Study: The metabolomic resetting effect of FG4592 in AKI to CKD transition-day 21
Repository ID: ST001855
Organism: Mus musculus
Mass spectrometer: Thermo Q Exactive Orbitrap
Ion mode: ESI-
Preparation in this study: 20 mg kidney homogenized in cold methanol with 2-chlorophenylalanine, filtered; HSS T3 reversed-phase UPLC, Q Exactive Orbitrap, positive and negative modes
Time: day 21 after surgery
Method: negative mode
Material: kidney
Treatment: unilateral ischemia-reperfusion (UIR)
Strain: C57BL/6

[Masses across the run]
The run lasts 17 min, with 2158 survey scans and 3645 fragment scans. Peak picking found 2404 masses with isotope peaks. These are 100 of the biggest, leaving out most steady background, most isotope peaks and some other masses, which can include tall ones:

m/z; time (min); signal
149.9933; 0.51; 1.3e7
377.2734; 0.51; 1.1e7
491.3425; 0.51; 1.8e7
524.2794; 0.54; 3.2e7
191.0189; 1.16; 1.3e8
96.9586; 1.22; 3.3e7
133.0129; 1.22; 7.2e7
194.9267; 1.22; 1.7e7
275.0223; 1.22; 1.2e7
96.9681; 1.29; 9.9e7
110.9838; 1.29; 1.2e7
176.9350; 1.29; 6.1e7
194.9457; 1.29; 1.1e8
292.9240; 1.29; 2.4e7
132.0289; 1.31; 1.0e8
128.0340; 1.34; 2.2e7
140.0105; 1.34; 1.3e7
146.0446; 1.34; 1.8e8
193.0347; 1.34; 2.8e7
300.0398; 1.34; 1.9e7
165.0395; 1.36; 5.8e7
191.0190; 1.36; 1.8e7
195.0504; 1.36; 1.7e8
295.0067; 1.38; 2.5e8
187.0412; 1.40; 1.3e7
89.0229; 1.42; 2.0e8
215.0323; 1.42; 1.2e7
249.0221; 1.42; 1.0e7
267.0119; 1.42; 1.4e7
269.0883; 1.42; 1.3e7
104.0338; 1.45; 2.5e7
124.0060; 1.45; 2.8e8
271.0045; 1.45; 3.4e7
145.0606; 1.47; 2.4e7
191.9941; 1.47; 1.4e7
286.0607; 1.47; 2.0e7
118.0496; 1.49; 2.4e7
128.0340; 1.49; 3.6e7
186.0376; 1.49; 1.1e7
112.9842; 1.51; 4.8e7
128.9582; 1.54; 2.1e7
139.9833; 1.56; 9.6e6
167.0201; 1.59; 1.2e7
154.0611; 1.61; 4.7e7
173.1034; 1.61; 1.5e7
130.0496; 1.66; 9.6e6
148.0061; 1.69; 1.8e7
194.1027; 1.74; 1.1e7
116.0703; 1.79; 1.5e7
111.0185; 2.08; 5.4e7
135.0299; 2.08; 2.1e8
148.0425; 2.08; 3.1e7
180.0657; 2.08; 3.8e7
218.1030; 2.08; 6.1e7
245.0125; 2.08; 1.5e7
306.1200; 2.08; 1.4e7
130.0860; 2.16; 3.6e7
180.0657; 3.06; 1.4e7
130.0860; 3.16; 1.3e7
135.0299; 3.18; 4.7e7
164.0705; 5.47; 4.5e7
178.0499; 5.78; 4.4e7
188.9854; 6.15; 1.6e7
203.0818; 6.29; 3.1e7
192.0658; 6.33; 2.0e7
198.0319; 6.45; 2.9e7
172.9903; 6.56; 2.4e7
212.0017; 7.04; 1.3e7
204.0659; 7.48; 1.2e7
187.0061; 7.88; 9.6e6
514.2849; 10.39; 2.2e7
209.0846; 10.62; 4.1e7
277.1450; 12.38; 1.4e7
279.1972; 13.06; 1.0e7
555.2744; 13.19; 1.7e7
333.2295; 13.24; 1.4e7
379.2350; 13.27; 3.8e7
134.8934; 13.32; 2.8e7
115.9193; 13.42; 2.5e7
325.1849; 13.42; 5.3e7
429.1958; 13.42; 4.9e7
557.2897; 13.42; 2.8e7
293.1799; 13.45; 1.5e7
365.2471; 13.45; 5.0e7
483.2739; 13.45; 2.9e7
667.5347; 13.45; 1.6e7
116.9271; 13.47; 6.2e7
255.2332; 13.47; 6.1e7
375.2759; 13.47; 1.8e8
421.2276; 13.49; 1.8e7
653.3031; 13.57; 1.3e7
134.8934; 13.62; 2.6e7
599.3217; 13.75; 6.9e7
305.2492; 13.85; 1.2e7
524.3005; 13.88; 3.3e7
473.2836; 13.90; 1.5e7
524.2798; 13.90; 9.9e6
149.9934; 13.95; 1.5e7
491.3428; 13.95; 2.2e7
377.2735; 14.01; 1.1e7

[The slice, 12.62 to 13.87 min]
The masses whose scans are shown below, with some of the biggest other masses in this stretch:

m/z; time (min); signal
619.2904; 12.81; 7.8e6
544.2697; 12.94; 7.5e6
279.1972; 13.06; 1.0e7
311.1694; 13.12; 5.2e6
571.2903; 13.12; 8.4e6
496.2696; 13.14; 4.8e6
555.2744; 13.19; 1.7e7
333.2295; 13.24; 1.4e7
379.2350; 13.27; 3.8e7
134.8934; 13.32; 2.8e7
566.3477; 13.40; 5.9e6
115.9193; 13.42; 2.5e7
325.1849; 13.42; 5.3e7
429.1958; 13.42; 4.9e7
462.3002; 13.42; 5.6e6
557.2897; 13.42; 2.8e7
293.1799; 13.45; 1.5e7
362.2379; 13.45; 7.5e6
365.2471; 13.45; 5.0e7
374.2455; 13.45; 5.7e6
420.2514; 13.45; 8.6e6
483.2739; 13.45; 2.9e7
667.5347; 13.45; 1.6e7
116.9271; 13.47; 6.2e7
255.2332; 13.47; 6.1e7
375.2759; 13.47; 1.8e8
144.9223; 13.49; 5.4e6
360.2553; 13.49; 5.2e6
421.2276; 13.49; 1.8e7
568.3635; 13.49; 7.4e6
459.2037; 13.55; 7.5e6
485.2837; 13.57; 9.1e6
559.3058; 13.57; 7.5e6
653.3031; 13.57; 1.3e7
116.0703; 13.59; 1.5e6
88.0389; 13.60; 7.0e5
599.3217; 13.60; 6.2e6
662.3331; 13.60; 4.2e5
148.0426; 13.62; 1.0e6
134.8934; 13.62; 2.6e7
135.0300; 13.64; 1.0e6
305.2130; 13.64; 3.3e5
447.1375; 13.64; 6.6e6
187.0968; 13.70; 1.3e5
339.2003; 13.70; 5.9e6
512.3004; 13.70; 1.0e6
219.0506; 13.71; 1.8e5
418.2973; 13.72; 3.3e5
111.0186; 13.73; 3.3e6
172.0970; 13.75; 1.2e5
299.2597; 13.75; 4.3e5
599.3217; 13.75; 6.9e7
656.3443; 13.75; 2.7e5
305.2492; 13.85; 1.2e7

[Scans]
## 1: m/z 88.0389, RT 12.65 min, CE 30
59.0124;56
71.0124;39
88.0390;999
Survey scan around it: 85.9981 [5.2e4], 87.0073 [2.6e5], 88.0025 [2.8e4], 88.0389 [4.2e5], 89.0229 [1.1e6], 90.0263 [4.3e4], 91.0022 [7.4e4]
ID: Best ion formula, uncertain: C3H6NO2-. Possibly formed in the source.
Fragment ions:
59.0124 = C2H3O2-
71.0124 = C3H3O2-
88.0390 = C3H6NO2- precursor

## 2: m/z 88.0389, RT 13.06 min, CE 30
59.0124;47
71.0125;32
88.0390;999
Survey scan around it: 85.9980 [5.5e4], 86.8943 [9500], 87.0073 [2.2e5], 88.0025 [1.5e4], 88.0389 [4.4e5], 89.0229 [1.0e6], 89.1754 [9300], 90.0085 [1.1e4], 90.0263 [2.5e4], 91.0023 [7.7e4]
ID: Best ion formula, uncertain: C3H6NO2-. Possibly formed in the source.
Fragment ions:
59.0124 = C2H3O2-
71.0125 = C3H3O2-
88.0390 = C3H6NO2- precursor

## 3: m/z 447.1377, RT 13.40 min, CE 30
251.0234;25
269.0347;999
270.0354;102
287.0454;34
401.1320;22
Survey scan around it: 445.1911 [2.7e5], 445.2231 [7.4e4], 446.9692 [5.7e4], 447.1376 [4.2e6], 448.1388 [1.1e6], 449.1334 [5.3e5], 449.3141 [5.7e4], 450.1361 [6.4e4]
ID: Ranked ion formulas (unconfirmed): C25H23N2O4S- 0.41; C16H23N4O11- 0.13; C22H27N2O4S2- 0.08.

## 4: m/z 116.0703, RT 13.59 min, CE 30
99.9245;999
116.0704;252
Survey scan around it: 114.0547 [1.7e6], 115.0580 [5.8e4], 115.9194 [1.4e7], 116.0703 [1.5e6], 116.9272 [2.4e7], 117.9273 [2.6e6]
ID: Best ion formula, uncertain: C5H10NO2-. The spectrum may be mixed.

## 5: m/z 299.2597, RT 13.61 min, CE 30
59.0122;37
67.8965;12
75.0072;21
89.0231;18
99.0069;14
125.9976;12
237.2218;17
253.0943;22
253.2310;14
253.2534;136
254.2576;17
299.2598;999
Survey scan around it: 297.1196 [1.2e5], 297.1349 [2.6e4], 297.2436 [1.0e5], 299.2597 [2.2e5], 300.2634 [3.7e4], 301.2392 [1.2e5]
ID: Losses from the precursor: CH2O2 to 253.2534. Ranked ion formulas (unconfirmed): C18H35O3- 0.90. Under C18H35O3-: fragment formulas: 253.2534 C17H33O-, 237.2218 C16H29O-, 89.0231 C3H5O3-, 75.0072 C2H3O3-, 59.0122 C2H3O2-.

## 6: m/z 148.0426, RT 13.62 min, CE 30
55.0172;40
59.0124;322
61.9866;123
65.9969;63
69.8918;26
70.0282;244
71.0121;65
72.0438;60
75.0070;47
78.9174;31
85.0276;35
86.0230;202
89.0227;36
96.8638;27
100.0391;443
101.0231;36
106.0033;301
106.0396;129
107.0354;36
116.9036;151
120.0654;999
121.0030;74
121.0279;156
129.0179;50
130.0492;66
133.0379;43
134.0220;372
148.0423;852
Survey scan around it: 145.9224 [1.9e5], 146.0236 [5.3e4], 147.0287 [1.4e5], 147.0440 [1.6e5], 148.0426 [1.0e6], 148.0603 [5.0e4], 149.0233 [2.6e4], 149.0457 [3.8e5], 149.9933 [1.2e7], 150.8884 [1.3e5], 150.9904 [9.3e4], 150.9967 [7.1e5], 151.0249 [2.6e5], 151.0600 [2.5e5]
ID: Losses from the precursor: CH4S to 100.0391. By mass alone: 86.0230 C3H4NO2-, 72.0438 C3H6NO-, 71.0121 C3H3O2-, 70.0282 C3H4NO-, 59.0124 C2H3O2-.

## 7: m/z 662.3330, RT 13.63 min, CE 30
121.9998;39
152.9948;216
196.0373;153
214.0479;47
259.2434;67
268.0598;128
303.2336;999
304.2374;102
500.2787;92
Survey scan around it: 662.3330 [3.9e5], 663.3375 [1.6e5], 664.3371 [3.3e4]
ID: C31H53NO12P-; most likely C31H54NO12P as [M-H]-. No structure assigned.
Structure candidates for C31H54NO12P [M-H]-, most likely first:
0.07 CCCCCC=CCC=CCC=CCC=CCCCC(=O)OCC(O)COP(=O)(O)OCCNCC1(O)OCC(O)C(O)C1O (in silico)
0.06 CCCCCC=CCC=CCC=CCC=CCCCC(=O)OC(CO)COP(=O)(O)OCCNCC1(O)OCC(O)C(O)C1O (in silico)
0.87 not listed
Fragment ions:
152.9948 = C3H6O5P-
259.2434 = C19H31-
268.0598 = C15H10NO4-

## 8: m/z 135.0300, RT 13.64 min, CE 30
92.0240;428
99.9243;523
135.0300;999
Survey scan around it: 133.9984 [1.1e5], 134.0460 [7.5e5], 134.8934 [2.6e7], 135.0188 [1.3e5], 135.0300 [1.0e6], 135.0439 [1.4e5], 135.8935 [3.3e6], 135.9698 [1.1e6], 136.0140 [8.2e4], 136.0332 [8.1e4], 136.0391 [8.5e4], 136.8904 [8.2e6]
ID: Best ion formula, uncertain: C5H3N4O-. The spectrum may be mixed.

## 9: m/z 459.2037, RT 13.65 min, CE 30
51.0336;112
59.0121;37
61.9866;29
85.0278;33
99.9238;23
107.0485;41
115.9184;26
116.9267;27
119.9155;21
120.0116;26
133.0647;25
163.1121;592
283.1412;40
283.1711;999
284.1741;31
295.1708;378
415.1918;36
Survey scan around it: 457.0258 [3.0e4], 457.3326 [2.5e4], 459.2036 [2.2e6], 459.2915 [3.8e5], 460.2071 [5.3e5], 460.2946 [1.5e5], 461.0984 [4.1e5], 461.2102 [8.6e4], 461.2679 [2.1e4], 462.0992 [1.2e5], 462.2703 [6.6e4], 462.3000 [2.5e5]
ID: Losses from the precursor: C6H8O6 to 283.1711. Ranked ion formulas (unconfirmed): C23H31N4O4S- 0.09.

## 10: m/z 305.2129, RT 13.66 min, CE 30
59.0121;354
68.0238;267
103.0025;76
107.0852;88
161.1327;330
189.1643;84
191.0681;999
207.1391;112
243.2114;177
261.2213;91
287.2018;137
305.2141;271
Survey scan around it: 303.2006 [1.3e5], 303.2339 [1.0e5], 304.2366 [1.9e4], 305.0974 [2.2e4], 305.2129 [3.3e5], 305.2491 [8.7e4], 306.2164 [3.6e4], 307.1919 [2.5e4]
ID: Best ion formula, uncertain: C19H29O3-. Another ion of the same compound would help confirm this.
Fragment ions:
59.0121 = C2H3O2-
107.0852 = C8H11-
161.1327 = C12H17-
189.1643 = C14H21-
191.0681 = C11H11O3-
207.1391 = C13H19O2-
243.2114 = C18H27-
261.2213 = C18H29O-
287.2018 = C19H27O2-

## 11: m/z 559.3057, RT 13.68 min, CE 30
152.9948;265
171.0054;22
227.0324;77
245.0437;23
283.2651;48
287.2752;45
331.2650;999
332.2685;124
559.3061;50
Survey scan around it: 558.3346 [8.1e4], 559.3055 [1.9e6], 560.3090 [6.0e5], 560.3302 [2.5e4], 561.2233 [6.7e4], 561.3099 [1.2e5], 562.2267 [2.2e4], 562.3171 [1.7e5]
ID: Ion formula C28H48O9P-; adduct and structure open.

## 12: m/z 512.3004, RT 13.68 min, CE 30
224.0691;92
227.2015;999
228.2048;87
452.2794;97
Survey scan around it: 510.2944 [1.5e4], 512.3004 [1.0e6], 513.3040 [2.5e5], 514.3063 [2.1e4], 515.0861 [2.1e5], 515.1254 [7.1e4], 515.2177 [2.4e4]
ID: [M+HCOO]- of C22H46NO7P. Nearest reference: LPC 14:0; the fit is partial.
Fragment ions:
227.2015 = C14H27O2-

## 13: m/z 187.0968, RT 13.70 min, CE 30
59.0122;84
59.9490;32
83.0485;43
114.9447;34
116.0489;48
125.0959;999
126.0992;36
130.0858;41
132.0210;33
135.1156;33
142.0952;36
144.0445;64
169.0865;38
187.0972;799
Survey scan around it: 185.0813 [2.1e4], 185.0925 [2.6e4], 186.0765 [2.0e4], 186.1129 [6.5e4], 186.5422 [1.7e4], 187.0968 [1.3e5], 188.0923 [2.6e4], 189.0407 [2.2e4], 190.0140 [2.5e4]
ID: [M-H]- of C9H16O4; best candidate, uncertain: Azelaic acid, O=C(O)CCCCCCCC(=O)O. This scan alone may not settle the call.
Structure candidates for C9H16O4 [M-H]-, most likely first:
0.51 Azelaic acid, O=C(O)CCCCCCCC(=O)O
0.06 3-ethylheptanedioic acid, CCC(CCCC(=O)O)CC(=O)O
0.05 3,4-dimethylheptanedioic acid, CC(CCC(=O)O)C(C)CC(=O)O
0.38 not listed
Fragment ions:
59.0122 = C2H3O2-
83.0485 = C5H7O-
125.0959 = C8H13O-
187.0972 = C9H15O4- precursor

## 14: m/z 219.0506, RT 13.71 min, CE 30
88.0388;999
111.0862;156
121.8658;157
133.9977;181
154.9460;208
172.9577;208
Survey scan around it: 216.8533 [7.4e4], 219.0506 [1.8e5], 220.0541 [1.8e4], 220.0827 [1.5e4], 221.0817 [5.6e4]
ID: By mass alone: 88.0388 C3H6NO2-. Ranked ion formulas (unconfirmed): C9H7N4O3- 0.52.

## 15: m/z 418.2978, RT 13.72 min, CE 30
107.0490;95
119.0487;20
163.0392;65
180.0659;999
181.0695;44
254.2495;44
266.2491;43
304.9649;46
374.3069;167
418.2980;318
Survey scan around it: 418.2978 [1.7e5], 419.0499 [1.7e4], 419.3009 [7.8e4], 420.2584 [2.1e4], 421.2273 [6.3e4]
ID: [M-H]- of C25H41NO4; probably Tyr-C16:0, CCCCCCCCCCCCCCCC(=O)NC(Cc1ccc(O)cc1)C(=O)O or a near isomer.
Fragment ions:
107.0490 = C7H7O-
163.0392 = C9H7O3-
180.0659 = C9H10NO3-
266.2491 = C17H32NO-
374.3069 = C24H40NO2-

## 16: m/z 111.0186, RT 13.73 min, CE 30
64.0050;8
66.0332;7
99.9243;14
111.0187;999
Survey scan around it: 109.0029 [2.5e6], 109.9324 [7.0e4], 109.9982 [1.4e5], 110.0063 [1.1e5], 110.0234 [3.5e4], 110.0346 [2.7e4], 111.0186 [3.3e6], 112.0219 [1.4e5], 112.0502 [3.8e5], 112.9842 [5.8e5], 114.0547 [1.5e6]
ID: Best ion formula, uncertain: C4H3N2O2-. Another ion of the same compound would help confirm this.

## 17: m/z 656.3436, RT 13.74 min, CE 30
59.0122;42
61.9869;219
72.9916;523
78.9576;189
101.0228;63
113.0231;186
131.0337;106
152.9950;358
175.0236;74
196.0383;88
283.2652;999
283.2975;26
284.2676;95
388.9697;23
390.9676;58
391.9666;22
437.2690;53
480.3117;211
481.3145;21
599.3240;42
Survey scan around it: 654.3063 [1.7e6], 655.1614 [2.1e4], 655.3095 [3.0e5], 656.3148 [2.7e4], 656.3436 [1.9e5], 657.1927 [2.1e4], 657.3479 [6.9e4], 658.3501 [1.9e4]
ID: Losses from the precursor: C6H8O6 to 480.3117. By mass alone: 72.9916 C2HO3-.

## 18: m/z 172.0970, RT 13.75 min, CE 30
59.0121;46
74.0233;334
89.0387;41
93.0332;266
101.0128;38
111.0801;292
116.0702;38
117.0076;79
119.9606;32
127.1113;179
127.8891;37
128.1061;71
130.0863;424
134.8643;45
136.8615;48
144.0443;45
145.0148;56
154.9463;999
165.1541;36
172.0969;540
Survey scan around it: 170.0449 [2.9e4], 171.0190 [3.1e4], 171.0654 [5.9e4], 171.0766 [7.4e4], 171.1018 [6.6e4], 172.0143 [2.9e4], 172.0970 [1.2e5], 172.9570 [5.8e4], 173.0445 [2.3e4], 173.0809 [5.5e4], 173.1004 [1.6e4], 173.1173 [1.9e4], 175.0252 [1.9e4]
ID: C8H14NO3-; most likely C8H15NO3 as [M-H]-. No structure assigned.
Structure candidates for C8H15NO3 [M-H]-, most likely first:
0.06 N-acetyl-d-norleucine, CCCCC(NC(C)=O)C(=O)O
0.05 N-acetyl-l-leucine, CC(=O)NC(CC(C)C)C(=O)O
0.89 not listed
Fragment ions:
59.0121 = C2H3O2-
74.0233 = C2H4NO2-
89.0387 = C7H5-
93.0332 = C6H5O-
111.0801 = C7H11O-
128.1061 = C7H14NO-
130.0863 = C6H12NO2-
172.0969 = C8H14NO3- precursor

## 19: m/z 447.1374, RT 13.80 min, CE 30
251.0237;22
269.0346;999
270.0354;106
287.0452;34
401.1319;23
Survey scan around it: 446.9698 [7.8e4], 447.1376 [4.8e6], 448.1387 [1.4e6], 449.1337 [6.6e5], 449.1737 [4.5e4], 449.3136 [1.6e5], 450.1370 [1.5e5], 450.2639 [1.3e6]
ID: Ranked ion formulas (unconfirmed): C16H23N4O11- 0.27; C25H23N2O4S- 0.15.

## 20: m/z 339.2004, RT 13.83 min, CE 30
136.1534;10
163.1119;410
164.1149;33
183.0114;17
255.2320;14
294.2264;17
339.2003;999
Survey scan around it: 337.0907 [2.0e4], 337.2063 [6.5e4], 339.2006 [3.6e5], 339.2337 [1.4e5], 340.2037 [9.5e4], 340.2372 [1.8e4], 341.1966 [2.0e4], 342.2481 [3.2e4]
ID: C19H31O3S-; most likely C19H32O3S as [M-H]-. No structure assigned.
Structure candidates for C19H32O3S [M-H]-, most likely first:
0.06 4-tridecylbenzenesulfonic acid, CCCCCCCCCCCCCc1ccc(S(=O)(=O)O)cc1
0.04 4-tridecan-3-ylbenzenesulfonic acid, CCCCCCCCCCC(CC)c1ccc(S(=O)(=O)O)cc1
0.03 2-tridecylbenzenesulfonic acid, CCCCCCCCCCCCCc1ccccc1S(=O)(=O)O
0.87 not listed
Fragment ions:
163.1119 = C11H15O-
183.0114 = C8H7O3S-
339.2003 = C19H31O3S- precursor

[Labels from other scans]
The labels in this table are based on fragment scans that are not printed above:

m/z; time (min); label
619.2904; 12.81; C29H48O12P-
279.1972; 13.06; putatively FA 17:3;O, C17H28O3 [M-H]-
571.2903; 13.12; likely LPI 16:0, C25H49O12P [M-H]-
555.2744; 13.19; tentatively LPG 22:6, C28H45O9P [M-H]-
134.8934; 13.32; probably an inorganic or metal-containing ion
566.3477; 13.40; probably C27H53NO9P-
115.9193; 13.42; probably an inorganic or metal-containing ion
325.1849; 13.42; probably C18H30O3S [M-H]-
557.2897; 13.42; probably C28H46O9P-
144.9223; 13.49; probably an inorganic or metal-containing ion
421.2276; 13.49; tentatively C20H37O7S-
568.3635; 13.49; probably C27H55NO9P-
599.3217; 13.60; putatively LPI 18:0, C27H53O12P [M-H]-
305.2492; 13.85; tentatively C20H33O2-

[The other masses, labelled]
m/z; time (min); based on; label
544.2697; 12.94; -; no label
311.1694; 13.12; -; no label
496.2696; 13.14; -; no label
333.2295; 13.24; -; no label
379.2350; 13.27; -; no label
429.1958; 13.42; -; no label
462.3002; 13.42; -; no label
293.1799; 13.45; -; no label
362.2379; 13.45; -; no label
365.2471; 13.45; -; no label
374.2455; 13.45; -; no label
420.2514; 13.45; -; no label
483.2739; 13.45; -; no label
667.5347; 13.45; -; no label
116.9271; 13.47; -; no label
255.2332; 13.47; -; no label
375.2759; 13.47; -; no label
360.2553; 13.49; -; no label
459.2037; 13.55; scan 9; no label
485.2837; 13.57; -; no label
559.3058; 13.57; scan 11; probably C28H48O9P-
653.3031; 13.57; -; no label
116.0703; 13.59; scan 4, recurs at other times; tentatively C5H10NO2- (the spectrum may be mixed) (perhaps background, or a peak's tail)
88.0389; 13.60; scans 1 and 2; tentatively C3H6NO2-
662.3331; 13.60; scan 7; probably C31H54NO12P [M-H]-
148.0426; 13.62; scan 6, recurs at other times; no label (perhaps background, or a peak's tail)
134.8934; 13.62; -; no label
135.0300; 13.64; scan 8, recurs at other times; tentatively C5H3N4O- (the spectrum may be mixed) (perhaps background, or a peak's tail)
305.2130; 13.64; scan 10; tentatively C19H29O3-
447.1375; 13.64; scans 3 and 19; no label
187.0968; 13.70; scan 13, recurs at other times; tentatively Azelaic acid, C9H16O4 [M-H]- (perhaps background, or a peak's tail)
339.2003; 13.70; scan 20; probably C19H32O3S [M-H]-
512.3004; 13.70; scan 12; tentatively LPC 14:0 or an isomer, C22H46NO7P [M+HCOO]-
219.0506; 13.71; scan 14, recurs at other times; no label (perhaps background, or a peak's tail)
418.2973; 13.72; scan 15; likely Tyr-C16:0 or an isomer, C25H41NO4 [M-H]-
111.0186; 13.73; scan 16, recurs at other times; tentatively C4H3N2O2- (perhaps background, or a peak's tail)
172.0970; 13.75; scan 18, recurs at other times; probably C8H15NO3 [M-H]- (perhaps background, or a peak's tail)
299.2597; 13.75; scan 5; no label
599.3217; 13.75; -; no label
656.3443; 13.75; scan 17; no label